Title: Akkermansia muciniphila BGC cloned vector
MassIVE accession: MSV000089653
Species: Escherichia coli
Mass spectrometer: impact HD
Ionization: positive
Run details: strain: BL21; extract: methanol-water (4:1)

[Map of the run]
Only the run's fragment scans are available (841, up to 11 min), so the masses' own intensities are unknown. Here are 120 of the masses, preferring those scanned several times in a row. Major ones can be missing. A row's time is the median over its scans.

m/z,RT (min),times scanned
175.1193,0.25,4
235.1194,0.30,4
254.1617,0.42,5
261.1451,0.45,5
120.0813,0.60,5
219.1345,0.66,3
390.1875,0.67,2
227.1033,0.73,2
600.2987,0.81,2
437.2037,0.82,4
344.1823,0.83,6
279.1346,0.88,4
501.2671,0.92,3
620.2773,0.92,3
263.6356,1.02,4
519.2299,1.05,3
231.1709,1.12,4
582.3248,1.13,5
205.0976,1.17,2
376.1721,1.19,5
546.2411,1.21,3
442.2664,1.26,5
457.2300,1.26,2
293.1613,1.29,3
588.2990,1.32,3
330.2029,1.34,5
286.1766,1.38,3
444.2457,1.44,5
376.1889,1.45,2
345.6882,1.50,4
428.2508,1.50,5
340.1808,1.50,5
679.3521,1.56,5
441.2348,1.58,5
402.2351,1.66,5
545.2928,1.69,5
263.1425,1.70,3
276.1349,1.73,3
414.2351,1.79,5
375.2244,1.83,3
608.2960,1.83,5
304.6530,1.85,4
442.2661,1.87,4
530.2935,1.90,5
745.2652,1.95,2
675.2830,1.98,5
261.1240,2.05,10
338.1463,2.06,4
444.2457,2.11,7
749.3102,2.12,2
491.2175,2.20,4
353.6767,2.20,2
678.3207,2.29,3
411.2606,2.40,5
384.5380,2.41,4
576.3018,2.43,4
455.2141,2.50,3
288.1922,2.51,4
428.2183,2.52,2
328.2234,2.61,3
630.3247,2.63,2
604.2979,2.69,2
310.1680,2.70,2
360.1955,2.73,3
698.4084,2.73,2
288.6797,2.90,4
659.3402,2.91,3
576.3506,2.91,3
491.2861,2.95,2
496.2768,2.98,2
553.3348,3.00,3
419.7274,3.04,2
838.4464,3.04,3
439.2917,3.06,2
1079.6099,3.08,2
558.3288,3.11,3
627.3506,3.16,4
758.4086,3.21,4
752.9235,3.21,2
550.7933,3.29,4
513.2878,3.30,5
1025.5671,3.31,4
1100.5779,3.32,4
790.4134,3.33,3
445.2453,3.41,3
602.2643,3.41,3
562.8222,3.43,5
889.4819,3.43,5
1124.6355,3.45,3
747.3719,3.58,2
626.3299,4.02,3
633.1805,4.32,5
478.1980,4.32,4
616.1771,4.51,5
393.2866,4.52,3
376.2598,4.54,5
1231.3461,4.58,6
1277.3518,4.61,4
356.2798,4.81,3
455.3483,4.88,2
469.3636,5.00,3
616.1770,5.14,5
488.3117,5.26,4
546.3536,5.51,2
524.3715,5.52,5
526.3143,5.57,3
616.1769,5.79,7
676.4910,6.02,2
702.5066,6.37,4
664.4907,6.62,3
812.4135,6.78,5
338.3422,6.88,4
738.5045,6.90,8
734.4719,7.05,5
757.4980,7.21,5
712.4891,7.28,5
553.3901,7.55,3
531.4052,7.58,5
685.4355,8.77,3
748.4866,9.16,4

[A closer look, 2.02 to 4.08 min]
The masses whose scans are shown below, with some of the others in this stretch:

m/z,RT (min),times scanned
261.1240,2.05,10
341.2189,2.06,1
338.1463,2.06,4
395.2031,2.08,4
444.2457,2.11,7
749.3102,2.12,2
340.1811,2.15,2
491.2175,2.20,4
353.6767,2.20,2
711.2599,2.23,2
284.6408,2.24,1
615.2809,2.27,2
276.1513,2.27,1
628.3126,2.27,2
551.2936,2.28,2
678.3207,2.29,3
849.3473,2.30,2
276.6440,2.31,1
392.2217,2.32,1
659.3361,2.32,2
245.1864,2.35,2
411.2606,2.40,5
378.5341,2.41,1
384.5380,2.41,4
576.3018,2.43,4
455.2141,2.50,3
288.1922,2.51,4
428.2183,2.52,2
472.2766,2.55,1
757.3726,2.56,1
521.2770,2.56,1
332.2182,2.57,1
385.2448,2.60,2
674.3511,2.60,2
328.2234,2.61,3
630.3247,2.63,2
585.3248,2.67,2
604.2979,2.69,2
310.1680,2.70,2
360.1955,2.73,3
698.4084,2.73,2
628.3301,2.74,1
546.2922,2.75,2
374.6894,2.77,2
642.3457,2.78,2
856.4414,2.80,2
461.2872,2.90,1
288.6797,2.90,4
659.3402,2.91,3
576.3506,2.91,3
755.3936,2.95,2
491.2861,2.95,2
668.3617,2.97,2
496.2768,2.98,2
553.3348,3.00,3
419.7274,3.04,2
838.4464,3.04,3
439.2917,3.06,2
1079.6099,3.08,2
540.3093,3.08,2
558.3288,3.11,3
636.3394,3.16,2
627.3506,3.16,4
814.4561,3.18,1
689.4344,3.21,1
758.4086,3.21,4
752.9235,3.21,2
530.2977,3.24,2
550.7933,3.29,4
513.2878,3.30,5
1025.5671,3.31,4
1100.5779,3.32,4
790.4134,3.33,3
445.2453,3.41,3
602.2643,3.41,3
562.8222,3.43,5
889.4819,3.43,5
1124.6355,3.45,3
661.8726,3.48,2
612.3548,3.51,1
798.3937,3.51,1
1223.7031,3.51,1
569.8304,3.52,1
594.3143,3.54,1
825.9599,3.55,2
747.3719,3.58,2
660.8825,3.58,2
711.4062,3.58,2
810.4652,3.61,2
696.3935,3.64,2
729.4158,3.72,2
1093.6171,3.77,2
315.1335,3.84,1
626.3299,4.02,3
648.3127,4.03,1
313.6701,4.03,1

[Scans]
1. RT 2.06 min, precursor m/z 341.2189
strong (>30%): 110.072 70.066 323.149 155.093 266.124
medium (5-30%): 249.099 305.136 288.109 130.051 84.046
Best ion formula, uncertain: C16H29N4O4+. (p = 0.55).
Fragment ions: 70.066: C4H8N+; 110.072: C5H8N3+; 130.051: C5H8NO3+; 155.093: C6H11N4O+

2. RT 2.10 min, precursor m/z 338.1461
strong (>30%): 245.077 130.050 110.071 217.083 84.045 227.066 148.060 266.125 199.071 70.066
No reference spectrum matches. Candidate ion formulas, none certain: C14H20N5O5+ 0.40. By mass alone: 130.050 C5H8NO3+, 110.071 C5H8N3+, 84.045 C4H6NO+, 70.066 C4H8N+.

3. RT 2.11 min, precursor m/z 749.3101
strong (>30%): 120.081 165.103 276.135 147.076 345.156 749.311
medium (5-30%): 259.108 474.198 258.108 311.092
Ion C32H45N8O13+, likely [M+H]+ of C32H44N8O13; structure open. (p = 0.86).
Fragment ions: 120.081: C8H10N+; 165.103: C9H13N2O+; 258.108: C8H14N6O4+•; 259.108: C14H15N2O3+; 276.135: C14H18N3O3+; 749.311: C32H45N8O13+ precursor
Ranked candidates: 16% C=C(NC(=O)C(CCC(N)=O)NC(=O)C(N)Cc1ccccc1)C(=O)NC(CCC(=O)O)C(=O)NC(CCC(=O)O)C(=O)NC(CCC(N)=O)C(=O)O as [M+H]+ (in silico); 10% NC(=O)CCC(NC(=O)C(CCC(=O)O)NC(=O)C(CCC(=O)O)NC(=O)C(CO)NC(=O)C(CCC(N)=O)NC(=O)C(N)Cc1ccccc1)C(=O)O as [M+H-H2O]+; 74% something else

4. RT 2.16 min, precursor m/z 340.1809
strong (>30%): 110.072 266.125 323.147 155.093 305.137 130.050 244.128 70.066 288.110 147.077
Reads as metal adduct ion. (p = 0.62)

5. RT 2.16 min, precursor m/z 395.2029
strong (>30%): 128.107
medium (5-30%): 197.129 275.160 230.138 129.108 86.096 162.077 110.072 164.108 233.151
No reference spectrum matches. Formula: undetermined. By mass alone: 164.108 C10H14NO+, 110.072 C5H8N3+, 86.096 C5H12N+.

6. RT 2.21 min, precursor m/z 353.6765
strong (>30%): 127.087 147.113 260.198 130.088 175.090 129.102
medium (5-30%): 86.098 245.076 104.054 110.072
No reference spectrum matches. Formula: undetermined. By mass alone: 147.113 C6H15N2O2+, 127.087 C6H11N2O+, 110.072 C5H8N3+.

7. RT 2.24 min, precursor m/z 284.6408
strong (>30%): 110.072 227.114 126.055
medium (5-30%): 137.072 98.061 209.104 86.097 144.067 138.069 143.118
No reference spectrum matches. Formula: undetermined.

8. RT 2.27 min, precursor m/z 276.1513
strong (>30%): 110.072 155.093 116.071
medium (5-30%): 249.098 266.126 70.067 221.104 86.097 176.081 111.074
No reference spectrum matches. Formula: undetermined. By mass alone: 155.093 C6H11N4O+, 110.072 C5H8N3+, 86.097 C5H12N+.

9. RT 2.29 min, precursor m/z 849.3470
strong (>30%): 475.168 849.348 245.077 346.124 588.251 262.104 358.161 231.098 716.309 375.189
Best ion formula, uncertain: C33H53N8O18+. (p = 0.67).
Fragment ions: 231.098: C9H15N2O5+; 245.077: C9H13N2O6+; 262.104: C9H16N3O6+; 346.124: C25H16NO+; 849.348: C33H53N8O18+ precursor

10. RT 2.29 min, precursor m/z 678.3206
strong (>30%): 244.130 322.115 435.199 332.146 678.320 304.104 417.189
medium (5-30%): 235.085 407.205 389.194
Best ion formula, uncertain: C29H44N9O10+. (p = 0.61).
Fragment ions: 235.085: C12H13NO4+•; 244.130: C10H18N3O4+; 678.320: C29H44N9O10+ precursor

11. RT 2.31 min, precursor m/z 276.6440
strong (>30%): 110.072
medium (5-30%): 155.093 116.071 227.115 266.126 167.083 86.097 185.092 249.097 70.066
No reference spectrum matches. Formula: undetermined.

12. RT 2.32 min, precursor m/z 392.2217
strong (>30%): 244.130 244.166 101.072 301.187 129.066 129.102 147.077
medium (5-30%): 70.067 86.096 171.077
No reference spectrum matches. Candidate ion formulas, none certain: C17H34N3O5S+ 0.10. By mass alone: 171.077 C7H11N2O3+, 147.077 C5H11N2O3+, 129.066 C5H9N2O2+, 101.072 C4H9N2O+, 86.096 C5H12N+.

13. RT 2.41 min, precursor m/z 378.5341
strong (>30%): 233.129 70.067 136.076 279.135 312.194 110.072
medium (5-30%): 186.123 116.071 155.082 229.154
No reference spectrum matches. Formula: undetermined. By mass alone: 155.082 C7H11N2O2+, 136.076 C8H10NO+, 116.071 C5H10NO2+, 110.072 C5H8N3+.

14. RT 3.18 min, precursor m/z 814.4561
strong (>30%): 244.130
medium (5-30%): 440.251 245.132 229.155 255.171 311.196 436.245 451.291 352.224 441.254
Ion C37H64N7O13+, likely [M+H]+ of C37H63N7O13; structure open. (p = 0.77).
Fragment ions: 229.155: C11H21N2O3+; 244.130: C10H18N3O4+; 255.171: C13H23N2O3+; 352.224: C18H30N3O4+; 436.245: C22H34N3O6+

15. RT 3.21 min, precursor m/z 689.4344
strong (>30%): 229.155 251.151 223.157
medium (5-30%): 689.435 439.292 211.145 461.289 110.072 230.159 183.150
Ion C34H57N8O7+, likely [M+H]+ of C34H56N8O7; structure open. (p = 0.97).
Fragment ions: 110.072: C5H8N3+; 183.150: C10H19N2O+; 211.145: C11H19N2O2+; 223.157: C11H19N4O+; 229.155: C11H21N2O3+; 461.289: C23H37N6O4+; 689.435: C34H57N8O7+ precursor
Ranked candidates for C34H56N8O7 [M+H]+: 28% CC(C)CC(NC(=O)C1CCCN1C(=O)C(CC(C)C)NC(=O)C1CCCN1C(=O)C(CC(C)C)NC(=O)C(N)Cc1cnc[nH]1)C(=O)O; 72% something else

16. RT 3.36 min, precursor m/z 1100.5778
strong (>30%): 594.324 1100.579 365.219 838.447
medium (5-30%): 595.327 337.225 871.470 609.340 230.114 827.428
The ion is C55H78N11O13+. (p = 0.98). Likely class: Carboxylic acids and derivatives.
Fragment ions: 230.114: C9H16N3O4+; 337.225: C17H29N4O3+; 1100.579: C55H78N11O13+ precursor

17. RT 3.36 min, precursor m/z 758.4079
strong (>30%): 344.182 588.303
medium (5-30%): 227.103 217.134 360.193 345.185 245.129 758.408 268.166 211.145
Ion C37H56N7O10+, likely [M+H]+ of C37H55N7O10; structure open. (p = 0.83). Likely class: Carboxylic acids and derivatives.
Fragment ions: 211.145: C11H19N2O2+; 217.134: C13H17N2O+; 227.103: C10H15N2O4+; 245.129: C14H17N2O2+; 344.182: C15H26N3O6+; 360.193: C19H26N3O4+; 758.408: C37H56N7O10+ precursor
Ranked candidates for C37H55N7O10 [M+H]+: 22% CC(NC(=O)C(N)C(C)C)C(=O)N1CCCC1C(=O)NC(Cc1ccccc1)C(=O)N1CCCC1C(=O)NC(CCC(=O)O)C(=O)NC(C(=O)O)C(C)C (in silico); 78% something else

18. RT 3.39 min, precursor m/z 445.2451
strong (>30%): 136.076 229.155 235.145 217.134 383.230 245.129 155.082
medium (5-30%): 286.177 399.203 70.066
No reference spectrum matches. Candidate ion formulas, none certain: C23H33N4O5+ 0.21. Losses from the precursor: C2H6O to 399.203. By mass alone: 155.082 C7H11N2O2+, 136.076 C8H10NO+.

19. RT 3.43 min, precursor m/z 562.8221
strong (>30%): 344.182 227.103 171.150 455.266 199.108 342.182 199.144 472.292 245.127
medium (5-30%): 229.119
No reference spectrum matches. Formula: undetermined. By mass alone: 171.150 C9H19N2O+.

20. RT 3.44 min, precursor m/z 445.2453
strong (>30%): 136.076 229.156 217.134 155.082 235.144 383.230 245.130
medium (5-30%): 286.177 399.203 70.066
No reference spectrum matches. Candidate ion formulas, none certain: C23H33N4O5+ 0.16. Losses from the precursor: C2H6O to 399.203. By mass alone: 155.082 C7H11N2O2+.

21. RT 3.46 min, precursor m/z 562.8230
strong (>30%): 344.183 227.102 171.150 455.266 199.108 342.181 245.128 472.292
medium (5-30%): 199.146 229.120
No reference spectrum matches. Formula: undetermined. By mass alone: 171.150 C9H19N2O+.

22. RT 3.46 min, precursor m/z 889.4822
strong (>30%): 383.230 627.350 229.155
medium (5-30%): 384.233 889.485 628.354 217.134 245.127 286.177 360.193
[M+H]+ of C46H64N8O10; a weak lead is CCC(C)C(NC(=O)C1CCCN1C(=O)CNC(=O)C1CCCN1C(=O)C(Cc1ccccc1)NC(=O)C1CCCN1C(=O)C(Cc1ccc(O)cc1)NC(=O)C(N)C(C)C)C(=O)O or something close to it. (p = 0.51). Likely class: Carboxylic acids and derivatives.
Fragment ions: 217.134: C13H17N2O+; 229.155: C11H21N2O3+; 245.127: C10H13N8+; 286.177: C13H24N3O4+; 889.485: C46H65N8O10+ precursor
Ranked candidates for C46H64N8O10 [M+H]+: 38% CCC(C)C(NC(=O)C1CCCN1C(=O)CNC(=O)C1CCCN1C(=O)C(Cc1ccccc1)NC(=O)C1CCCN1C(=O)C(Cc1ccc(O)cc1)NC(=O)C(N)C(C)C)C(=O)O; 62% something else

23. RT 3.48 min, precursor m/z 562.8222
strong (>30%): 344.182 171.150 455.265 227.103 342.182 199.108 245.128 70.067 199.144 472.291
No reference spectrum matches. Formula: undetermined. By mass alone: 171.150 C9H19N2O+.

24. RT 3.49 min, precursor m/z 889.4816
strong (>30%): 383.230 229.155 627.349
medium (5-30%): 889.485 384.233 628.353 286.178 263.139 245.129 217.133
[M+H]+ of C46H64N8O10; a weak lead is CCC(C)C(NC(=O)C1CCCN1C(=O)CNC(=O)C1CCCN1C(=O)C(Cc1ccccc1)NC(=O)C1CCCN1C(=O)C(Cc1ccc(O)cc1)NC(=O)C(N)C(C)C)C(=O)O or something close to it. (p = 0.51). Likely class: Carboxylic acids and derivatives.
Fragment ions: 217.133: C11H15N5+•; 229.155: C11H21N2O3+; 245.129: C14H17N2O2+; 263.139: C14H19N2O3+; 889.485: C46H65N8O10+ precursor
Ranked candidates for C46H64N8O10 [M+H]+: 38% CCC(C)C(NC(=O)C1CCCN1C(=O)CNC(=O)C1CCCN1C(=O)C(Cc1ccccc1)NC(=O)C1CCCN1C(=O)C(Cc1ccc(O)cc1)NC(=O)C(N)C(C)C)C(=O)O; 62% something else

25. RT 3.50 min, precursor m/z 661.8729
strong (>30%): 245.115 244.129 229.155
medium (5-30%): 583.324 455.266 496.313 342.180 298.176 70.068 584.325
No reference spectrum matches. Formula: undetermined.

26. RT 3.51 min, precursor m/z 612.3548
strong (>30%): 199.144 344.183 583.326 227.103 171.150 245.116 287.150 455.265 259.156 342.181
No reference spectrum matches. Formula: undetermined. By mass alone: 171.150 C9H19N2O+.

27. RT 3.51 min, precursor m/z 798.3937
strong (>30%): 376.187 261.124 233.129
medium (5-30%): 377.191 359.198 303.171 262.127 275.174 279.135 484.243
Ion C40H56N5O12+, likely [M+H]+ of C40H55N5O12; structure open. (p = 0.84).
Fragment ions: 233.129: C13H17N2O2+; 261.124: C14H17N2O3+; 279.135: C14H19N2O4+; 303.171: C17H23N2O3+; 359.198: C20H27N2O4+; 376.187: C19H26N3O5+
Ranked candidates for C40H55N5O12 [M+H]+: 11% CC(C)CC(NC(=O)C(Cc1ccccc1)NCC(=O)C(O)C(O)C(O)CO)C(=O)N1CCCC1C(=O)NC(Cc1ccc(O)cc1)C(=O)N1CCCC1C(=O)O (in silico); 89% something else

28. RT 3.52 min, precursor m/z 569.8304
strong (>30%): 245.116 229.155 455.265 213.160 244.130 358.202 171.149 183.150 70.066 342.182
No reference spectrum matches. Formula: undetermined.

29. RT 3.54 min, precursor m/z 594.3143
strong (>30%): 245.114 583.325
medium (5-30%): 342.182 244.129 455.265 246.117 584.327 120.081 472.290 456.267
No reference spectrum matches. Formula: undetermined. By mass alone: 120.081 C8H10N+.

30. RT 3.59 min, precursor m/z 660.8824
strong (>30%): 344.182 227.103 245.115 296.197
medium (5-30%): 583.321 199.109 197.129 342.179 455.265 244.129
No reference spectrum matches. Formula: undetermined.

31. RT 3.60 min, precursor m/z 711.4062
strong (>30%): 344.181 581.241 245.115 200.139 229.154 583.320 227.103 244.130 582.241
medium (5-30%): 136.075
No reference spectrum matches. Formula: undetermined.

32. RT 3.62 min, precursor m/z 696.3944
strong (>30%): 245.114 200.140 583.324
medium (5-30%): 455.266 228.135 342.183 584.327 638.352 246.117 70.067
Ion C32H54N7O10+, likely [M+H]+ of C32H53N7O10; structure open. A better scan would help confirm this. (p = 0.74).
Fragment ions: 200.140: C9H18N3O2+; 228.135: C10H18N3O3+; 245.114: C10H17N2O5+; 342.183: C19H24N3O3+; 638.352: C29H48N7O9+ (loss of C3H6O)

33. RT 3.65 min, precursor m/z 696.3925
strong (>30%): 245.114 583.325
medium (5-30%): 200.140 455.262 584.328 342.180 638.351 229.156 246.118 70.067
Ion C32H54N7O10+, likely [M+H]+ of C32H53N7O10; structure open. A better scan would help confirm this. (p = 0.74).
Fragment ions: 200.140: C9H18N3O2+; 229.156: C11H21N2O3+; 245.114: C10H17N2O5+; 342.180: C14H24N5O5+; 638.351: C29H48N7O9+ (loss of C3H6O)

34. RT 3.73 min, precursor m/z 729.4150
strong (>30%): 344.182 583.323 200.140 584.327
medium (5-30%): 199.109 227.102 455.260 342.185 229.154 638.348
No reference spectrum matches. Formula: undetermined.

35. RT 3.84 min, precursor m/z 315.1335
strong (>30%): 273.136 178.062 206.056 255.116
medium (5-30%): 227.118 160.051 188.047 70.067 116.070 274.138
The ion is C17H19N2O4+. A better scan would help confirm this.

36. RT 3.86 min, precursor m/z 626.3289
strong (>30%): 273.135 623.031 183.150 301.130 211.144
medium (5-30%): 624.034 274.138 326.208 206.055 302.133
Ion C31H44N7O7+, likely [M+H]+ of C31H43N7O7; structure open. (p = 0.84).
Fragment ions: 183.150: C10H19N2O+; 206.055: C7H6N6O2+•; 211.144: C11H19N2O2+; 326.208: C16H28N3O4+

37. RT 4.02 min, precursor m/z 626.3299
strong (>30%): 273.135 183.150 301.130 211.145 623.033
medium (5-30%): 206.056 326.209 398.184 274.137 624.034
Ion C31H44N7O7+, likely [M+H]+ of C31H43N7O7; structure open. (p = 0.85).
Fragment ions: 183.150: C10H19N2O+; 206.056: C9H8N3O3+; 211.145: C11H19N2O2+; 398.184: C20H24N5O4+

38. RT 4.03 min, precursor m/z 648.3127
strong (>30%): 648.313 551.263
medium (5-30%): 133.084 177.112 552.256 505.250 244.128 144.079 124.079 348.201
Elutes with scan 36, and the two masses fit one molecule, C31H43N7O7, as [M+H]+ there and [M+Na]+ here. That would make the ion C31H43N7NaO7+.
Fragment ions: 144.079: C8H11NNa+; 505.250: C22H36N5NaO7+•; 552.256: C25H35N7NaO6+ (loss of C6H8O); 648.313: C31H43N7NaO7+ precursor

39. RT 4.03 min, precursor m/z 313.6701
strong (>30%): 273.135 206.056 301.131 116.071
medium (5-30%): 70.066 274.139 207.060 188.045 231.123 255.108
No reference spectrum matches. Formula: undetermined. By mass alone: 70.066 C4H8N+.

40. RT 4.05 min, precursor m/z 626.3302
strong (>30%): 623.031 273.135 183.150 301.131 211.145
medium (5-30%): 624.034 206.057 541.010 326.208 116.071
Ion C31H44N7O7+, likely [M+H]+ of C31H43N7O7; structure open. (p = 0.83).
Fragment ions: 116.071: C5H10NO2+; 183.150: C10H19N2O+; 206.057: C9H8N3O3+; 211.145: C11H19N2O2+; 301.131: C15H17N4O3+; 326.208: C16H28N3O4+

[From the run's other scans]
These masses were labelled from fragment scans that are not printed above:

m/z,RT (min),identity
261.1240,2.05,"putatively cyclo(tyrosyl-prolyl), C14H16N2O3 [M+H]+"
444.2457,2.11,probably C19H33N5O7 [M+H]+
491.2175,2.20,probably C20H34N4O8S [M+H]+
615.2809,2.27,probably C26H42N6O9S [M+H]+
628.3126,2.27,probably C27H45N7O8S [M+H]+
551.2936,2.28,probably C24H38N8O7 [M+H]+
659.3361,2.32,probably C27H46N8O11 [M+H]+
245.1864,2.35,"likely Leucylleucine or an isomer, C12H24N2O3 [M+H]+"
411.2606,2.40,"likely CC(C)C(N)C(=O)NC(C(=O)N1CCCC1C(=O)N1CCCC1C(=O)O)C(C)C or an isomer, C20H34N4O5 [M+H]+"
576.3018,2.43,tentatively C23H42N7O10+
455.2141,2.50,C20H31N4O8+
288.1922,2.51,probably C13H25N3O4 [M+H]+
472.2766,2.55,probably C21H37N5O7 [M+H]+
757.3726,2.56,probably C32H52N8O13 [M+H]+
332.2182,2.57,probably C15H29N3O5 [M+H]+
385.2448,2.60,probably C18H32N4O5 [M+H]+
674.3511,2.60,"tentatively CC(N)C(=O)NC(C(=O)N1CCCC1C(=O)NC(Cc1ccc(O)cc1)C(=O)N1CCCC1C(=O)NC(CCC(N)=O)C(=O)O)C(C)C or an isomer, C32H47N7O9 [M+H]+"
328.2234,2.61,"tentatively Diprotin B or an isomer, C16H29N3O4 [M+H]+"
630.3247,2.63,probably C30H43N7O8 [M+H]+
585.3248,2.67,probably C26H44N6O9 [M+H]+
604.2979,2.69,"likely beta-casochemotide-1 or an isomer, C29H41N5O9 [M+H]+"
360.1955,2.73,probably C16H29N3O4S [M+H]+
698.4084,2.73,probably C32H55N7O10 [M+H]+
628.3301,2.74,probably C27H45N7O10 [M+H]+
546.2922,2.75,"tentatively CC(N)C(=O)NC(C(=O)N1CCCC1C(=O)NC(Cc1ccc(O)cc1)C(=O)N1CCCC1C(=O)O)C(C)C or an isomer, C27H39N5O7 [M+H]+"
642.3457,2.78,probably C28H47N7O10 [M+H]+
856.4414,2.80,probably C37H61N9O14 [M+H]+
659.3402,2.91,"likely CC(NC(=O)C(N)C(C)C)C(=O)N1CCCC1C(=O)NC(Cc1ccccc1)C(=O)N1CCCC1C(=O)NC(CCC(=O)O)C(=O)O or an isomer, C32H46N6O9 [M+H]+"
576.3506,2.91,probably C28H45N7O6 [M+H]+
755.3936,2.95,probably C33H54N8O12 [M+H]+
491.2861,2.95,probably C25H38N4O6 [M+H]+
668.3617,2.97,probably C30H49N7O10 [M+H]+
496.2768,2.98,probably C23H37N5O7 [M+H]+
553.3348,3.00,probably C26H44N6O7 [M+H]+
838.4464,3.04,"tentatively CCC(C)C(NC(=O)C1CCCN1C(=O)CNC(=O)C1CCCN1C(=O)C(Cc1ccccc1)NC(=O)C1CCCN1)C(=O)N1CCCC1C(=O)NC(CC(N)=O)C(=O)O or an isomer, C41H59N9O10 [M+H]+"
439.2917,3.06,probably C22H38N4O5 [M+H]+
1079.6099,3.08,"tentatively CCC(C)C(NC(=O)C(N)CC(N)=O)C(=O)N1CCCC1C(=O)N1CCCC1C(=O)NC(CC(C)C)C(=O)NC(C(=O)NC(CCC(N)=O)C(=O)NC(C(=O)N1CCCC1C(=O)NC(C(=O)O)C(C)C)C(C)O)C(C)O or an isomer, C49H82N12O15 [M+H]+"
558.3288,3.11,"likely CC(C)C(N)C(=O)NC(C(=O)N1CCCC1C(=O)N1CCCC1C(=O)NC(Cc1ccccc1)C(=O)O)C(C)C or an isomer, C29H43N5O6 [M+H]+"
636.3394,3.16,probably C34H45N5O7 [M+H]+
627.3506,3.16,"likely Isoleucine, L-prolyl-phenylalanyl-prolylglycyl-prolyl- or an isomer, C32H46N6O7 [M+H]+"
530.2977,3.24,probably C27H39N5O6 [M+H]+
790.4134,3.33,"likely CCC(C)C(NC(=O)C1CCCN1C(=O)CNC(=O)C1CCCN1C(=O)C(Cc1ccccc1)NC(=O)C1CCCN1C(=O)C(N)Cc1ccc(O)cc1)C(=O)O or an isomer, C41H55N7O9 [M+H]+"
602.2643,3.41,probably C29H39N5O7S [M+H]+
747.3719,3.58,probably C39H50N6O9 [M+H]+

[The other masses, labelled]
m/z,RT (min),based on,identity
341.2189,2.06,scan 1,tentatively C16H29N4O4+
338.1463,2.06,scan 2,unassigned
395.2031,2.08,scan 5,unassigned
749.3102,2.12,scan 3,probably C32H44N8O13 [M+H]+
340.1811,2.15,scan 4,probably a metal adduct ion
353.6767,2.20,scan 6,unassigned
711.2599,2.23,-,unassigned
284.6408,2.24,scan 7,unassigned
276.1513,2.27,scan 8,unassigned
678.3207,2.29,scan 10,tentatively C29H44N9O10+
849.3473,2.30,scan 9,tentatively C33H53N8O18+
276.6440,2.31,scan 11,unassigned
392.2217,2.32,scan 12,unassigned
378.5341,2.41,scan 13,unassigned
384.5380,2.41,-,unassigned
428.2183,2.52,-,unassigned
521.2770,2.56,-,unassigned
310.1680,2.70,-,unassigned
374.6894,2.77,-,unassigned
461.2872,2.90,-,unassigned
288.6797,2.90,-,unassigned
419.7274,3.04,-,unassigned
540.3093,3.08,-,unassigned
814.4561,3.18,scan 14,probably C37H63N7O13 [M+H]+
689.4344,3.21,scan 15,probably C34H56N8O7 [M+H]+
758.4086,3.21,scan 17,probably C37H55N7O10 [M+H]+
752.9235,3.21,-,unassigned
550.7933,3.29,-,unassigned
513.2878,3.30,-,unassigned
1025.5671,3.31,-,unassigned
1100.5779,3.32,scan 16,C55H78N11O13+
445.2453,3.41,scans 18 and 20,unassigned
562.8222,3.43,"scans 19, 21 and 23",unassigned
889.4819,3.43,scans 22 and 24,"tentatively CCC(C)C(NC(=O)C1CCCN1C(=O)CNC(=O)C1CCCN1C(=O)C(Cc1ccccc1)NC(=O)C1CCCN1C(=O)C(Cc1ccc(O)cc1)NC(=O)C(N)C(C)C)C(=O)O or an isomer, C46H64N8O10 [M+H]+"
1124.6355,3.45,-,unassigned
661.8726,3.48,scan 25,unassigned
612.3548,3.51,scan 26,unassigned
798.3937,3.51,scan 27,probably C40H55N5O12 [M+H]+
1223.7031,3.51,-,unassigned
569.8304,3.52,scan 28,unassigned
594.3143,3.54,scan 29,unassigned
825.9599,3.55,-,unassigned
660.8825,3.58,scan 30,unassigned
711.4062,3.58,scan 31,unassigned
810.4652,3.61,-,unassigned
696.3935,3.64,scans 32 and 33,probably C32H53N7O10 [M+H]+
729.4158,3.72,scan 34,unassigned
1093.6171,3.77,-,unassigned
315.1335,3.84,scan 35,probably C17H19N2O4+
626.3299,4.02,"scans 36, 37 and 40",probably C31H43N7O7 [M+H]+
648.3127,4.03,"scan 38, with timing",probably [M+Na]+ of the molecule that gives 626.3299 (C31H43N7O7)
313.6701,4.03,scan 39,unassigned

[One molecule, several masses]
- At 4.02 min, 2 masses probably come from one molecule, C31H43N7O7: 626.3299 [M+H]+ and 648.3127 [M+Na]+.